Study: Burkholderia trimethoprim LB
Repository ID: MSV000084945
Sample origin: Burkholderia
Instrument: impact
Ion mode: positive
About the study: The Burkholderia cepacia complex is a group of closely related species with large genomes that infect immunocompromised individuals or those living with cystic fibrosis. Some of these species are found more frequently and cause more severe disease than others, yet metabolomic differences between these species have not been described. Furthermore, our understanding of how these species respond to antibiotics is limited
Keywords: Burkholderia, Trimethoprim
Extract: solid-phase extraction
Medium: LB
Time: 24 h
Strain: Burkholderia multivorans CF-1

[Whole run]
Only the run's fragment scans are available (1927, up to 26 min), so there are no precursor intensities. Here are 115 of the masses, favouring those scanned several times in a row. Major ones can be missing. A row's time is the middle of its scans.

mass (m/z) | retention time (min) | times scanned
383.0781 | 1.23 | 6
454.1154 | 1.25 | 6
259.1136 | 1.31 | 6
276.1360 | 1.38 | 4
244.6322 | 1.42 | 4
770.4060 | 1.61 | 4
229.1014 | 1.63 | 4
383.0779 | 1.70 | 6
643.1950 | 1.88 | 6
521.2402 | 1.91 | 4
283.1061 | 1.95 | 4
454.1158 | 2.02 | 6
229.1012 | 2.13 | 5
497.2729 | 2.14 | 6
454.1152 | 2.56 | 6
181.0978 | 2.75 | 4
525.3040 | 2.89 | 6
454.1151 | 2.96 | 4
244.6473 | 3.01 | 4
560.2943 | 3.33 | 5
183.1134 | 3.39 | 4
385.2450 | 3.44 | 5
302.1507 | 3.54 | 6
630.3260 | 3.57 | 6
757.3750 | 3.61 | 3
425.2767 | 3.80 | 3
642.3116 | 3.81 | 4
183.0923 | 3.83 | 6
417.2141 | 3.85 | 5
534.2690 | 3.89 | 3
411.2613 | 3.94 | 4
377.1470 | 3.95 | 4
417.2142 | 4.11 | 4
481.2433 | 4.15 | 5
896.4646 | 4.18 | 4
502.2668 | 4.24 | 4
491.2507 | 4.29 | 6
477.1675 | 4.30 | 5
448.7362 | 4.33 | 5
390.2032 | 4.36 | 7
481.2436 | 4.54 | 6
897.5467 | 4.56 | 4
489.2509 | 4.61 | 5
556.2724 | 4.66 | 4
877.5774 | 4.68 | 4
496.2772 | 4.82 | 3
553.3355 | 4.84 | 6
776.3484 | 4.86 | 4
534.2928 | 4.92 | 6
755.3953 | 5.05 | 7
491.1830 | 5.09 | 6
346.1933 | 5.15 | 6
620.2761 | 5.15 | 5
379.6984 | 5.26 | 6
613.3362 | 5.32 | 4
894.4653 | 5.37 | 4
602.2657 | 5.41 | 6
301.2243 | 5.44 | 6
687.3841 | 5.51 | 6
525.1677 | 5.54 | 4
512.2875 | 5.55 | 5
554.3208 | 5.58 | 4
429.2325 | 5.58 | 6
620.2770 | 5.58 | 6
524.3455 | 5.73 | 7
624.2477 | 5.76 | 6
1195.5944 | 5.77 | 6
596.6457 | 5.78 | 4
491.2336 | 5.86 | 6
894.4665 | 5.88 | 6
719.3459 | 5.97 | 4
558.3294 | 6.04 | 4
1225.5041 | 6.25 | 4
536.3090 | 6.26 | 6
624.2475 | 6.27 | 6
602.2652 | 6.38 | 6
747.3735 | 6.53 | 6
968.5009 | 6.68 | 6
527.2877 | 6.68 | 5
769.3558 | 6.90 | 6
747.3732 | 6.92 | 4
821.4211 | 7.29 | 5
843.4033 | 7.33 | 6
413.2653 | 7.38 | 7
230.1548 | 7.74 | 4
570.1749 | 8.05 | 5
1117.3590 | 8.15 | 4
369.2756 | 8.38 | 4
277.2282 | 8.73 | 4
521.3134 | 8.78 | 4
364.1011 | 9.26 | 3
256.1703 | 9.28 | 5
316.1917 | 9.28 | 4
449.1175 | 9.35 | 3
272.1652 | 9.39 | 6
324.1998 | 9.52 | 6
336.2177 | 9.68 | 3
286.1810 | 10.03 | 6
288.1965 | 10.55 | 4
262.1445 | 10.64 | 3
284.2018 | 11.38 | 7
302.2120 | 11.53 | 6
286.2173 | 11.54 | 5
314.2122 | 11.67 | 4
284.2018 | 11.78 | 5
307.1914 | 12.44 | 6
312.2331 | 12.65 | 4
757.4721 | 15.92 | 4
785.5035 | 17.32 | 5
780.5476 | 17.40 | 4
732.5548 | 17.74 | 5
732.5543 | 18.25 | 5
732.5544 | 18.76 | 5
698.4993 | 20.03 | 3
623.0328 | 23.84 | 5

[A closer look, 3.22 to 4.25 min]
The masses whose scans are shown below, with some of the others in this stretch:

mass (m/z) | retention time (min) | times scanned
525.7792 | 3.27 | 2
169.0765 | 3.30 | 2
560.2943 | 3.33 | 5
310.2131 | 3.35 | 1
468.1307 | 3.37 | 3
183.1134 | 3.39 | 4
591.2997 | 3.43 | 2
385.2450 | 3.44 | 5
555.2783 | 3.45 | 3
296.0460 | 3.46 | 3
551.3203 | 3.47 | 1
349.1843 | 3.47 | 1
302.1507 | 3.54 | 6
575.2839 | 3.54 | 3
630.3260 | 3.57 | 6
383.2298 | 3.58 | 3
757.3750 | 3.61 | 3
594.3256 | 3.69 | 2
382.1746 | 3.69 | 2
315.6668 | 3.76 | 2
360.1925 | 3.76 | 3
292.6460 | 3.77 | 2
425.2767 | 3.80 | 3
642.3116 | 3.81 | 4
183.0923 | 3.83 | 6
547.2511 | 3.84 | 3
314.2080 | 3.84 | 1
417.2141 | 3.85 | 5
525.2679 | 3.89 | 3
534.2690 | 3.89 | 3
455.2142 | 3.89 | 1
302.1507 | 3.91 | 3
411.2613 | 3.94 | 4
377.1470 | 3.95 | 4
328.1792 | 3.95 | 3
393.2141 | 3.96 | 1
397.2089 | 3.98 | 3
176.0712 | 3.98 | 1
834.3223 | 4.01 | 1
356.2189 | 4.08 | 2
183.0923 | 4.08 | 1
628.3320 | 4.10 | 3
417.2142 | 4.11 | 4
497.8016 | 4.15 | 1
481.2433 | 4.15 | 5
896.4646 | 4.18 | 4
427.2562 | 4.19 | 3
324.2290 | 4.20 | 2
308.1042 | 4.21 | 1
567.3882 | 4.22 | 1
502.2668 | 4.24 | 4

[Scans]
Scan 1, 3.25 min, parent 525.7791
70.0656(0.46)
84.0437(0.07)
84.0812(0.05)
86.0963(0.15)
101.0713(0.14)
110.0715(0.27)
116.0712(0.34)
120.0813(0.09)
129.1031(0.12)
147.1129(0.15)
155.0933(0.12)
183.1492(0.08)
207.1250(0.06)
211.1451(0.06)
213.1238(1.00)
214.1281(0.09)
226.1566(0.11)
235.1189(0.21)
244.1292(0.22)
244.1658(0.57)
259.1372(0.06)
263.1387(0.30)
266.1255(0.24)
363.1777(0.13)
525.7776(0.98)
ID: By mass alone: 155.0933 C6H11N4O+, 147.1129 C6H15N2O2+, 120.0813 C8H10N+, 116.0712 C5H10NO2+, 110.0715 C5H8N3+, 101.0713 C4H9N2O+, 86.0963 C5H12N+, 84.0812 C5H10N+, 70.0656 C4H8N+. Commonly read as 110.0715 (histidine immonium), 86.0963 (leucine or isoleucine immonium), 70.0656 (proline immonium), though other structures fit. Formula: undetermined. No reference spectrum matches.

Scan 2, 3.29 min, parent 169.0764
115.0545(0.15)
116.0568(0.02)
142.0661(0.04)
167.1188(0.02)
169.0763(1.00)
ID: [M+H]+ of C11H8N2; best candidate, uncertain: Norharman, c1ccc2c(c1)[nH]c1cnccc12. Estimated probability 0.55.
Annotated peaks: 115.0545 C9H7+ loss of C2H2N2; 142.0661 C10H8N+ loss of HCN; 169.0763 C11H9N2+ (precursor)
Structure candidates for C11H8N2 [M+H]+, most likely first: 0.55 Norharman, c1ccc2c(c1)[nH]c1cnccc12; 0.04 5-Carboline, c1ccc2c(c1)[nH]c1ccncc12; 0.41 other

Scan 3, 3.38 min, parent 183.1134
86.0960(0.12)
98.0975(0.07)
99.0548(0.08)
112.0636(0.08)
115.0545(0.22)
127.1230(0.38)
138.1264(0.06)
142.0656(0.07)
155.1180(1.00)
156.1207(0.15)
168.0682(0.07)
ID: Likely formula C9H14N2O2 ([M+H]+, ion C9H15N2O2+). Estimated probability 0.79.
Annotated peaks: 86.0960 C5H12N+ loss of C4H3NO2; 98.0975 C6H12N+ loss of C3H3NO2; 99.0548 C4H7N2O+ loss of C5H8O; 127.1230 C7H15N2+ loss of C2O2; 155.1180 C8H15N2O+ loss of CO
Structure candidates for C9H14N2O2 [M+H]+, most likely first: 0.25 Cyclo(dehydroala-Leu), C=C1NC(=O)C(CC(C)C)NC1=O; 0.04 Brevibactin B, CC=C1NC(=O)C(C(C)C)NC1=O; 0.71 other

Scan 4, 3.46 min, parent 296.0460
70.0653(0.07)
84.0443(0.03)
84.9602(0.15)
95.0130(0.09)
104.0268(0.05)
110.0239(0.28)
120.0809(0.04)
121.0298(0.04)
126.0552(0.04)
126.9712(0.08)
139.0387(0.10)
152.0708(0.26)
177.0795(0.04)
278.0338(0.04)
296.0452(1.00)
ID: Ion formula probably C18H6N3O2+. Possibly formed in the source.

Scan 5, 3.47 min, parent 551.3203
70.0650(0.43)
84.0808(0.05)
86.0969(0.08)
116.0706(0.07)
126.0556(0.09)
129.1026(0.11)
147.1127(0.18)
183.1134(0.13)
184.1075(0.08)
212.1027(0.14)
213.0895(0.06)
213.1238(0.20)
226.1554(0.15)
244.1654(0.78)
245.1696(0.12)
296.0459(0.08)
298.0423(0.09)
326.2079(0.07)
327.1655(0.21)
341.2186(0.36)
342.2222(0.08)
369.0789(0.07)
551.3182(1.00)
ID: Likely formula C26H42N6O7 ([M+H]+, ion C26H43N6O7+). Estimated probability 0.86. Class: Polypeptides.
Annotated peaks: 70.0650 C4H8N+; 84.0808 C5H10N+; 86.0969 C5H12N+; 116.0706 C5H10NO2+; 126.0556 C6H8NO2+; 129.1026 C6H13N2O+; 147.1127 C6H15N2O2+; 183.1134 C9H15N2O2+; 212.1027 C9H14N3O3+; 213.0895 C10H9N6+; 213.1238 C10H17N2O3+; 226.1554 C11H20N3O2+; 244.1654 C11H22N3O3+; 298.0423 C9H8N5O7+; 326.2079 C16H28N3O4+; 341.2186 C16H29N4O4+; 551.3182 C26H43N6O7+ (precursor)

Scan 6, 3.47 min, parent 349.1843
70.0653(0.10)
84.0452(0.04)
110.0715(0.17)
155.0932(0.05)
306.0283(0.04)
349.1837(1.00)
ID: By mass alone: 155.0932 C6H11N4O+, 110.0715 C5H8N3+, 70.0653 C4H8N+. Commonly read as 110.0715 (histidine immonium), 70.0653 (proline immonium), though other structures fit. Formula: undetermined. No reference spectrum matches.

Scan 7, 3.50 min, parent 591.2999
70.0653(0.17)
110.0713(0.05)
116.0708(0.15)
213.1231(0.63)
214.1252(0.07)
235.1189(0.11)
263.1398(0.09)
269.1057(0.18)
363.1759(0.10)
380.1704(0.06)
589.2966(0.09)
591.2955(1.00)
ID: By mass alone: 116.0708 C5H10NO2+, 110.0713 C5H8N3+, 70.0653 C4H8N+. Commonly read as 70.0653 (proline immonium), though other structures fit. Formula: undetermined. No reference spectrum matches.

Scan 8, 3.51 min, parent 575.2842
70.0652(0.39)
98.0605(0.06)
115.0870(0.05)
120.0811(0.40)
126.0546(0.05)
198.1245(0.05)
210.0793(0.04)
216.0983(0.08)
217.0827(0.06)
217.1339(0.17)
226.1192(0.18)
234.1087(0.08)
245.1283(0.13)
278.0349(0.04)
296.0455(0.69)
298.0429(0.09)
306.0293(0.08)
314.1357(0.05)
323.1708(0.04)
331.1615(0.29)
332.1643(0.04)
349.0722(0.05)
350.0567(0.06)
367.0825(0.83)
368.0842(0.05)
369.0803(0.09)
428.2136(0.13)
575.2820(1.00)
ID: Composition C27H39N6O8+; not identified further. Estimated probability 0.99. Class: Polypeptides.
Annotated peaks: 70.0652 C4H8N+; 98.0605 C5H8NO+; 115.0870 C5H11N2O+; 120.0811 C8H10N+; 126.0546 C6H8NO2+; 198.1245 C9H16N3O2+; 216.0983 C8H14N3O4+; 217.1339 C13H17N2O+; 226.1192 C10H16N3O3+; 234.1087 C8H16N3O5+; 245.1283 C14H17N2O2+; 298.0429 C9H8N5O7+; 314.1357 C13H20N3O6+; 323.1708 C14H27O8+; 331.1615 C13H23N4O6+; 369.0803 C12H13N6O8+; 428.2136 C18H30N5O7+; 575.2820 C27H39N6O8+ (precursor)

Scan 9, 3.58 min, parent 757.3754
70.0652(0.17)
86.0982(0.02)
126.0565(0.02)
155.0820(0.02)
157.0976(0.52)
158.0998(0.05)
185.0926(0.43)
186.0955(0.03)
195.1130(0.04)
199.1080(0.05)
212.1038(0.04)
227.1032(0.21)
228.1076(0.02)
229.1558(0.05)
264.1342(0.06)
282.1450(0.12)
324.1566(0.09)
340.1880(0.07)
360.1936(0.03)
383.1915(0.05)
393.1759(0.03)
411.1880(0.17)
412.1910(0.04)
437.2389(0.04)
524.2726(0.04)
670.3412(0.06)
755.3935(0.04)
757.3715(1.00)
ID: Likely formula C32H52N8O13 ([M+H]+, ion C32H53N8O13+). Estimated probability 0.78.
Annotated peaks: 70.0652 C4H8N+; 155.0820 C7H11N2O2+; 157.0976 C7H13N2O2+; 185.0926 C8H13N2O3+; 195.1130 C10H15N2O2+; 199.1080 C9H15N2O3+; 212.1038 C9H14N3O3+; 227.1032 C10H15N2O4+; 229.1558 C11H21N2O3+; 264.1342 C13H18N3O3+; 282.1450 C13H20N3O4+; 360.1936 C20H22N7+; 383.1915 C16H31O10+; 393.1759 C17H29O10+; 437.2389 C20H37O10+; 670.3412 C29H48N7O11+ loss of C3H5NO2; 757.3715 C32H53N8O13+ (precursor)

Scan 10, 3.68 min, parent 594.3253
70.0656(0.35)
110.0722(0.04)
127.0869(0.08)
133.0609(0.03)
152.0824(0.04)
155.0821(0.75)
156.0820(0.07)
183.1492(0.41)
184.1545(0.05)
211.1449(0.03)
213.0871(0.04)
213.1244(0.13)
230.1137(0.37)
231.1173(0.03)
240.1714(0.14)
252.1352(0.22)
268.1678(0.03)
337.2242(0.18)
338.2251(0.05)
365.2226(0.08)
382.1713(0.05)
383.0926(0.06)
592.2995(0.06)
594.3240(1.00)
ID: [M+H]+ of C27H43N7O8; a weak lead is CCC(C)C(NC(=O)C1CCCN1C(=O)CNC(=O)C1CCCN1)C(=O)N1CCCC1C(=O)NC(CC(N)=O)C(=O)O or something close to it. Estimated probability 0.66.
Annotated peaks: 70.0656 C4H8N+; 110.0722 C5H8N3+; 127.0869 C6H11N2O+; 133.0609 C4H9N2O3+; 152.0824 C7H10N3O+; 155.0821 C7H11N2O2+; 156.0820 C11H10N+; 183.1492 C10H19N2O+; 211.1449 C11H19N2O2+; 213.0871 C9H13N2O4+; 213.1244 C10H17N2O3+; 230.1137 C9H16N3O4+; 240.1714 C12H22N3O2+; 252.1352 C12H18N3O3+; 337.2242 C17H29N4O3+; 365.2226 C23H29N2O2+; 594.3240 C27H44N7O8+ (precursor)

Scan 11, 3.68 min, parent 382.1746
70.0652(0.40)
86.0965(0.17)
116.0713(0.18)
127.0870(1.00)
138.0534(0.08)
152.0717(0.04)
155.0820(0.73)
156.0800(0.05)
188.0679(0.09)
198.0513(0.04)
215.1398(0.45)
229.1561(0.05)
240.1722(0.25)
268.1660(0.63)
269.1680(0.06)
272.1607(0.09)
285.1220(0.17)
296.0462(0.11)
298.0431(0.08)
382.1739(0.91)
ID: Likely formula C19H25N3O4 ([M+Na]+, ion C19H25N3NaO4+). Estimated probability 0.93. Class: Polypeptides. A better scan would help confirm this.
Annotated peaks: 70.0652 C4H8N+; 86.0965 C5H12N+; 116.0713 C5H10NO2+; 127.0870 C6H11N2O+; 138.0534 C5H9NNaO2+; 152.0717 C8H10NO2+; 155.0820 C7H11N2O2+; 198.0513 C7H8N3O4+; 215.1398 C10H19N2O3+; 240.1722 C15H23NNa+; 268.1660 C13H22N3O3+; 272.1607 C12H22N3O4+; 285.1220 C14H18N2NaO3+ loss of C5H7NO; 382.1739 C19H25N3NaO4+ (precursor)
Structure candidates for C19H25N3O4 [M+Na]+, most likely first: 0.16 Phe-Pro-Pro, NC(Cc1ccccc1)C(=O)N1CCCC1C(=O)N1CCCC1C(=O)O; 0.09 Pro-Phe-Pro, O=C(NC(Cc1ccccc1)C(=O)N1CCCC1C(=O)O)C1CCCN1; 0.06 Pro-Pro-Phe, O=C(O)C(Cc1ccccc1)NC(=O)C1CCCN1C(=O)C1CCCN1; 0.69 other

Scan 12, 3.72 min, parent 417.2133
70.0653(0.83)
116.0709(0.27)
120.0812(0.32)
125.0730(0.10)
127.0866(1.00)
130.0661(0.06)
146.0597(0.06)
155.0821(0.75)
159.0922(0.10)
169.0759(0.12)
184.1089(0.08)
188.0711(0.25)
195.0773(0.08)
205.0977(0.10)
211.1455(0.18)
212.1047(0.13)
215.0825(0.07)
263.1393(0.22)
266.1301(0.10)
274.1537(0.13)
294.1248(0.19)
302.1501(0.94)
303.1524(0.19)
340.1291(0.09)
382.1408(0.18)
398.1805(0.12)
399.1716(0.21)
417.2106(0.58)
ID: By mass alone: 159.0922 C10H11N2+, 155.0821 C7H11N2O2+, 127.0866 C6H11N2O+, 120.0812 C8H10N+, 116.0709 C5H10NO2+, 70.0653 C4H8N+. Commonly read as 120.0812 (phenylalanine immonium), 70.0653 (proline immonium), though other structures fit. Formula: undetermined. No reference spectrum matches.

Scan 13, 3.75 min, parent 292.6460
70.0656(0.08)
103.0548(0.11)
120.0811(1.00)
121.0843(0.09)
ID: By mass alone: 70.0656 C4H8N+. Formula: undetermined. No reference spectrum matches.

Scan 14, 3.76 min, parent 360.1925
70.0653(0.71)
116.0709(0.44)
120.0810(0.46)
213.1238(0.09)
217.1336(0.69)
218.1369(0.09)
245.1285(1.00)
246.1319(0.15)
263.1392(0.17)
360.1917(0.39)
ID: Likely Phe-Pro-Pro, NC(Cc1ccccc1)C(=O)N1CCCC1C(=O)N1CCCC1C(=O)O or a close isomer (C19H25N3O4, [M+H]+). Estimated probability 0.75. Class: Polypeptides.
Annotated peaks: 70.0653 C4H8N+; 116.0709 C5H10NO2+; 120.0810 C8H10N+; 213.1238 C10H17N2O3+; 217.1336 C13H17N2O+; 245.1285 C14H17N2O2+; 263.1392 C14H19N2O3+ loss of C5H7NO; 360.1917 C19H26N3O4+ (precursor)

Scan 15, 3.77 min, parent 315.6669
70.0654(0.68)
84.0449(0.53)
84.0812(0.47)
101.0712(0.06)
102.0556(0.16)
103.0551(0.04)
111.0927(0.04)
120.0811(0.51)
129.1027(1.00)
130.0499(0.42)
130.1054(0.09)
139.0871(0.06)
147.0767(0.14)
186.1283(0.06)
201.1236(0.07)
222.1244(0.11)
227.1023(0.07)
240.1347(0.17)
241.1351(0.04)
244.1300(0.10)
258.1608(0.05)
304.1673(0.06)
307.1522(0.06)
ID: By mass alone: 102.0556 C4H8NO2+, 101.0712 C4H9N2O+, 84.0812 C5H10N+, 84.0449 C4H6NO+, 70.0654 C4H8N+. Commonly read as 84.0812 (lysine or pipecolate immonium), 84.0449 (glutamate or glutamine fragment), 70.0654 (proline immonium), though other structures fit. Formula: undetermined. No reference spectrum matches.

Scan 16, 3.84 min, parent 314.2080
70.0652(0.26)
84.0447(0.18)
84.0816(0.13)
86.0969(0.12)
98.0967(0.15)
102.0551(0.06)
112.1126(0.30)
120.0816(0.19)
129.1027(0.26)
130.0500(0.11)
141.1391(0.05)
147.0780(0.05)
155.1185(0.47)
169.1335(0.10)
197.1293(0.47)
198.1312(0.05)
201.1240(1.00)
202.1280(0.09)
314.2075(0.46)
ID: Likely formula C15H27N3O4 ([M+H]+, ion C15H28N3O4+). Estimated probability 0.71.
Annotated peaks: 70.0652 C4H8N+; 84.0447 C4H6NO+; 84.0816 C5H10N+; 86.0969 C5H12N+; 98.0967 C6H12N+; 102.0551 C4H8NO2+; 112.1126 C7H14N+; 120.0816 C8H10N+; 129.1027 C6H13N2O+; 130.0500 C5H8NO3+; 141.1391 C8H17N2+; 155.1185 C8H15N2O+; 169.1335 C9H17N2O+; 197.1293 C10H17N2O2+; 201.1240 C9H17N2O3+; 314.2075 C15H28N3O4+ (precursor)

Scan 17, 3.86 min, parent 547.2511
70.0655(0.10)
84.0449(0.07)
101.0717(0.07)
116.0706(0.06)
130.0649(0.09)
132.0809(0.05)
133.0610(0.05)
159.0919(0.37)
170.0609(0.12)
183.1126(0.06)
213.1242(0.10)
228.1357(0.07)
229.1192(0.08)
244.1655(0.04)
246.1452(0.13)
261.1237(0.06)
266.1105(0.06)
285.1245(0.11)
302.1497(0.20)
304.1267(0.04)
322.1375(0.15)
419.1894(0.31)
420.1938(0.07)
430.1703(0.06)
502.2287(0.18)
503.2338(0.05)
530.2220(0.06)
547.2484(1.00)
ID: Losses from the precursor: CH3NO to 502.2287. By mass alone: 159.0919 C10H11N2+, 132.0809 C9H10N+, 130.0649 C9H8N+, 116.0706 C5H10NO2+, 84.0449 C4H6NO+, 70.0655 C4H8N+. Commonly read as 159.0919 (tryptophan immonium), 130.0649 (indole methylene), 84.0449 (glutamate or glutamine fragment), though other structures fit. Formula: undetermined. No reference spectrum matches.

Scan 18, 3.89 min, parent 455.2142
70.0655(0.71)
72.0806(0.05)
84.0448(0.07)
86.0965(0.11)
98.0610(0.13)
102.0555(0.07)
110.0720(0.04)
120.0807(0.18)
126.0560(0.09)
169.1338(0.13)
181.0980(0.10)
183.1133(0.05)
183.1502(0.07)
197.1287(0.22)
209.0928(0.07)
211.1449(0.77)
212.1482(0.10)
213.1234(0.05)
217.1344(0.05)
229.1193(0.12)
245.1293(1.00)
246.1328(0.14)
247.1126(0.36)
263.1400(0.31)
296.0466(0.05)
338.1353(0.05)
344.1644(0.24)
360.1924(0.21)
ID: Likely formula C20H30N4O8 ([M+H]+, ion C20H31N4O8+). A better scan would help confirm this. Estimated probability 0.86.
Annotated peaks: 70.0655 C4H8N+; 72.0806 C4H10N+; 84.0448 C4H6NO+; 86.0965 C5H12N+; 98.0610 C5H8NO+; 102.0555 C4H8NO2+; 110.0720 C5H8N3+; 120.0807 C8H10N+; 126.0560 C6H8NO2+; 169.1338 C9H17N2O+; 181.0980 C9H13N2O2+; 183.1133 C9H15N2O2+; 183.1502 C10H19N2O+; 197.1287 C10H17N2O2+; 209.0928 C10H13N2O3+; 211.1449 C11H19N2O2+; 213.1234 C10H17N2O3+; 217.1344 C13H17N2O+; 229.1193 C10H17N2O4+; 245.1293 C14H17N2O2+; 247.1126 C18H15O+; 263.1400 C14H19N2O3+; 338.1353 C15H20N3O6+; 360.1924 C19H26N3O4+ loss of CH5NO4

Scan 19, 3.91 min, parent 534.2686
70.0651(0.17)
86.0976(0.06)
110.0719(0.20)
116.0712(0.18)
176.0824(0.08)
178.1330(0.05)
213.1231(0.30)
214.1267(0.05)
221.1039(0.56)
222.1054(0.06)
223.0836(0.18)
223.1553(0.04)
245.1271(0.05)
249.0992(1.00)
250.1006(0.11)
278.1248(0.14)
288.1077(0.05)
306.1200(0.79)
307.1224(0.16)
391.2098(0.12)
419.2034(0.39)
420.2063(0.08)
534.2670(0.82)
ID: Likely formula C24H35N7O7 ([M+H]+, ion C24H36N7O7+). Estimated probability 0.82. Class: Polypeptides.
Annotated peaks: 70.0651 C4H8N+; 110.0719 C5H8N3+; 116.0712 C5H10NO2+; 176.0824 C9H10N3O+; 213.1231 C10H17N2O3+; 221.1039 C10H13N4O2+; 223.0836 C9H11N4O3+; 249.0992 C11H13N4O3+; 288.1077 C12H18NO7+; 306.1200 C13H16N5O4+; 391.2098 C18H27N6O4+; 419.2034 C19H27N6O5+; 534.2670 C24H36N7O7+ (precursor)
Structure candidates for C24H35N7O7 [M+H]+, most likely first: 0.08 CC(C)CC(NC(=O)CNC(=O)C(Cc1cnc[nH]1)NC(=O)C1CCC(=O)N1)C(=O)N1CCCC1C(=O)O (in silico); 0.05 CCC(C)C(NC(=O)CNC(=O)C(Cc1cnc[nH]1)NC(=O)C1CCC(=O)N1)C(=O)N1CCCC1C(=O)O (in silico); 0.87 other

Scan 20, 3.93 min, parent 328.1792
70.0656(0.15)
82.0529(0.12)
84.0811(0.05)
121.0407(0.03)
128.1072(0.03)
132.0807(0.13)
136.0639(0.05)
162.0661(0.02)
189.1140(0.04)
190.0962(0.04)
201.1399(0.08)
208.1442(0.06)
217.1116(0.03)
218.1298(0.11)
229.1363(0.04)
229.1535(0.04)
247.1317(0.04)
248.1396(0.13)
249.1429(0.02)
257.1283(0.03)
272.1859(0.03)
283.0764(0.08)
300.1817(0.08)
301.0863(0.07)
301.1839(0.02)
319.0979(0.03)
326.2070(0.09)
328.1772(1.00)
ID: By mass alone: 132.0807 C9H10N+, 128.1072 C7H14NO+, 84.0811 C5H10N+, 70.0656 C4H8N+. Commonly read as 84.0811 (lysine or pipecolate immonium), 70.0656 (proline immonium), though other structures fit. Formula: undetermined. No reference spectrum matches.

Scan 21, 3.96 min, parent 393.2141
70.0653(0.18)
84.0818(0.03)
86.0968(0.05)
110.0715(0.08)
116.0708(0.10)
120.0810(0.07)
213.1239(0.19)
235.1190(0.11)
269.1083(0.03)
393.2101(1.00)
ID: Candidate ion formulas, none certain: C19H29N4O5+ 0.74. If right, neutral C19H28N4O5, [M+H]+. If C19H29N4O5+: fragments: 235.1190 C11H15N4O2+, 213.1239 C10H17N2O3+, 120.0810 C8H10N+, 116.0708 C5H10NO2+, 110.0715 C5H8N3+, 86.0968 C5H12N+, 84.0818 C5H10N+, 70.0653 C4H8N+. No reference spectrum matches.

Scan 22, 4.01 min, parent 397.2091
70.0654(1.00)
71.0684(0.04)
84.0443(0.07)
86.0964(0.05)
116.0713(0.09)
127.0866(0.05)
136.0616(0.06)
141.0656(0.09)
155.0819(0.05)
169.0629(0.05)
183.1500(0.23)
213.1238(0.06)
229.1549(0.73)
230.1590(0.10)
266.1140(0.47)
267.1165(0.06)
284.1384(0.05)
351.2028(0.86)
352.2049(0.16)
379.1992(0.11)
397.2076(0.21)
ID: Likely formula C18H28N4O6 ([M+H]+, ion C18H29N4O6+). Estimated probability 0.88. Class: Polypeptides.
Annotated peaks: 70.0654 C4H8N+; 84.0443 C4H6NO+; 86.0964 C5H12N+; 116.0713 C5H10NO2+; 127.0866 C6H11N2O+; 136.0616 C4H10NO4+; 141.0656 C6H9N2O2+; 155.0819 C7H11N2O2+; 183.1500 C10H19N2O+; 213.1238 C10H17N2O3+; 229.1549 C11H21N2O3+; 266.1140 C12H16N3O4+; 351.2028 C17H27N4O4+ loss of CH2O2; 379.1992 C18H27N4O5+ loss of H2O; 397.2076 C18H29N4O6+ (precursor)
Structure candidates for C18H28N4O6 [M+H]+, most likely first: 0.11 CCC(C)C(NC(=O)C1CCCN1C(=O)CNC(=O)C1CCC(=O)N1)C(=O)O (in silico); 0.03 CC(C)CC(NC(=O)C1CCCN1C(=O)CNC(=O)C1CCC(=O)N1)C(=O)O (in silico); 0.86 other

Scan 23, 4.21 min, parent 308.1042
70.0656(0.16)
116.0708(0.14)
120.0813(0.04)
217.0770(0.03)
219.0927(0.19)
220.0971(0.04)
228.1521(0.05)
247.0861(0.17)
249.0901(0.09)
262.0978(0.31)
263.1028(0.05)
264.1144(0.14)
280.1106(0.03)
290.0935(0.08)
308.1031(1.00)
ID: Likely formula C17H13N3O3 ([M+H]+, ion C17H14N3O3+). Estimated probability 0.73.
Annotated peaks: 217.0770 C15H9N2+ loss of C2H5NO3; 219.0927 C15H11N2+ loss of C2H3NO3; 247.0861 C16H11N2O+ loss of CH3NO2; 249.0901 C15H11N3O+•; 262.0978 C16H12N3O+ loss of CH2O2; 264.1144 C16H14N3O+ loss of CO2; 290.0935 C17H12N3O2+ loss of H2O; 308.1031 C17H14N3O3+ (precursor)

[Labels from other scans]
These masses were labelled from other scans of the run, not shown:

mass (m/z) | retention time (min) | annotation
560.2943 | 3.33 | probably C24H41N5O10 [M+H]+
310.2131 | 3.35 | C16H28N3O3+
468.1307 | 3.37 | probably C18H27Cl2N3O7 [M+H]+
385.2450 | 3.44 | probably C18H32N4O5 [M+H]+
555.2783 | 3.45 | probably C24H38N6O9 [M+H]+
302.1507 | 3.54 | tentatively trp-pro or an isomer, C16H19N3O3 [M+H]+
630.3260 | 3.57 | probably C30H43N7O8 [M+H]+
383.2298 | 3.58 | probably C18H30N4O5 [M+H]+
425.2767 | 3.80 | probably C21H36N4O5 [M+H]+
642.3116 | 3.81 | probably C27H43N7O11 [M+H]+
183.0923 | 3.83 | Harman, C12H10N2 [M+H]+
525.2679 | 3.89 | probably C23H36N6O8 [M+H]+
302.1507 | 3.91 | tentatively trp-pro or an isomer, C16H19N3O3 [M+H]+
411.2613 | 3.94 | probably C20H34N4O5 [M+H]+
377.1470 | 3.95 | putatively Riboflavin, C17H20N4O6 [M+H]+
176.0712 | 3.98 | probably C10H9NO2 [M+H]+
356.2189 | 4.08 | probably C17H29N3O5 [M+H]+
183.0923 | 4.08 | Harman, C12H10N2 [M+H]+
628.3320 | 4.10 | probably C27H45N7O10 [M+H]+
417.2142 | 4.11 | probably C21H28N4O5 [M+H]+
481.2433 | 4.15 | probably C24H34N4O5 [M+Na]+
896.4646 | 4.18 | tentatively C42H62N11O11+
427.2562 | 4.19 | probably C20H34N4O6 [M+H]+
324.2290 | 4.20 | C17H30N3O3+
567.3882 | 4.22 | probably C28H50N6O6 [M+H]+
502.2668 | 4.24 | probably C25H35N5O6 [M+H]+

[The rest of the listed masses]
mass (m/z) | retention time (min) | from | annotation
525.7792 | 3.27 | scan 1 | not assigned
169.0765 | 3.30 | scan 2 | tentatively Norharman, C11H8N2 [M+H]+
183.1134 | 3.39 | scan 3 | probably C9H14N2O2 [M+H]+
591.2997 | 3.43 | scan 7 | not assigned
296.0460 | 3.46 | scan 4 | tentatively C18H6N3O2+
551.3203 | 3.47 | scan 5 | probably C26H42N6O7 [M+H]+
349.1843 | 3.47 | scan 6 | not assigned
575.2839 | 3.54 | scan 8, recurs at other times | C27H39N6O8+ (perhaps background, or a peak's tail)
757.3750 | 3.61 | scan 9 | probably C32H52N8O13 [M+H]+
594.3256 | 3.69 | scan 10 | tentatively CCC(C)C(NC(=O)C1CCCN1C(=O)CNC(=O)C1CCCN1)C(=O)N1CCCC1C(=O)NC(CC(N)=O)C(=O)O or an isomer, C27H43N7O8 [M+H]+
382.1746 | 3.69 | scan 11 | probably C19H25N3O4 [M+Na]+
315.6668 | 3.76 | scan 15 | not assigned
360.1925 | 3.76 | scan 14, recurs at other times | likely Phe-Pro-Pro or an isomer, C19H25N3O4 [M+H]+ (perhaps background, or a peak's tail)
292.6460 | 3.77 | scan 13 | not assigned
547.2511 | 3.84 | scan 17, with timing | probably [M+Na]+ of the molecule that gives 525.2679 (C23H36N6O8)
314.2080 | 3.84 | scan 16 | probably C15H27N3O4 [M+H]+
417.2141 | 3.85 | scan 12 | not assigned
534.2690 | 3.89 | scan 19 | probably C24H35N7O7 [M+H]+
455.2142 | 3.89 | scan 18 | probably C20H30N4O8 [M+H]+
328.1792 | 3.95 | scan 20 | not assigned
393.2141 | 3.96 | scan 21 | not assigned
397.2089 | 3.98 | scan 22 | probably C18H28N4O6 [M+H]+
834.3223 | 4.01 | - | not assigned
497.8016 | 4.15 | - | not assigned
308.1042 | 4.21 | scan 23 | probably C17H13N3O3 [M+H]+

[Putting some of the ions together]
- At 3.89 min, 2 masses probably come from one molecule, C23H36N6O8: 525.2679 [M+H]+ and 547.2511 [M+Na]+.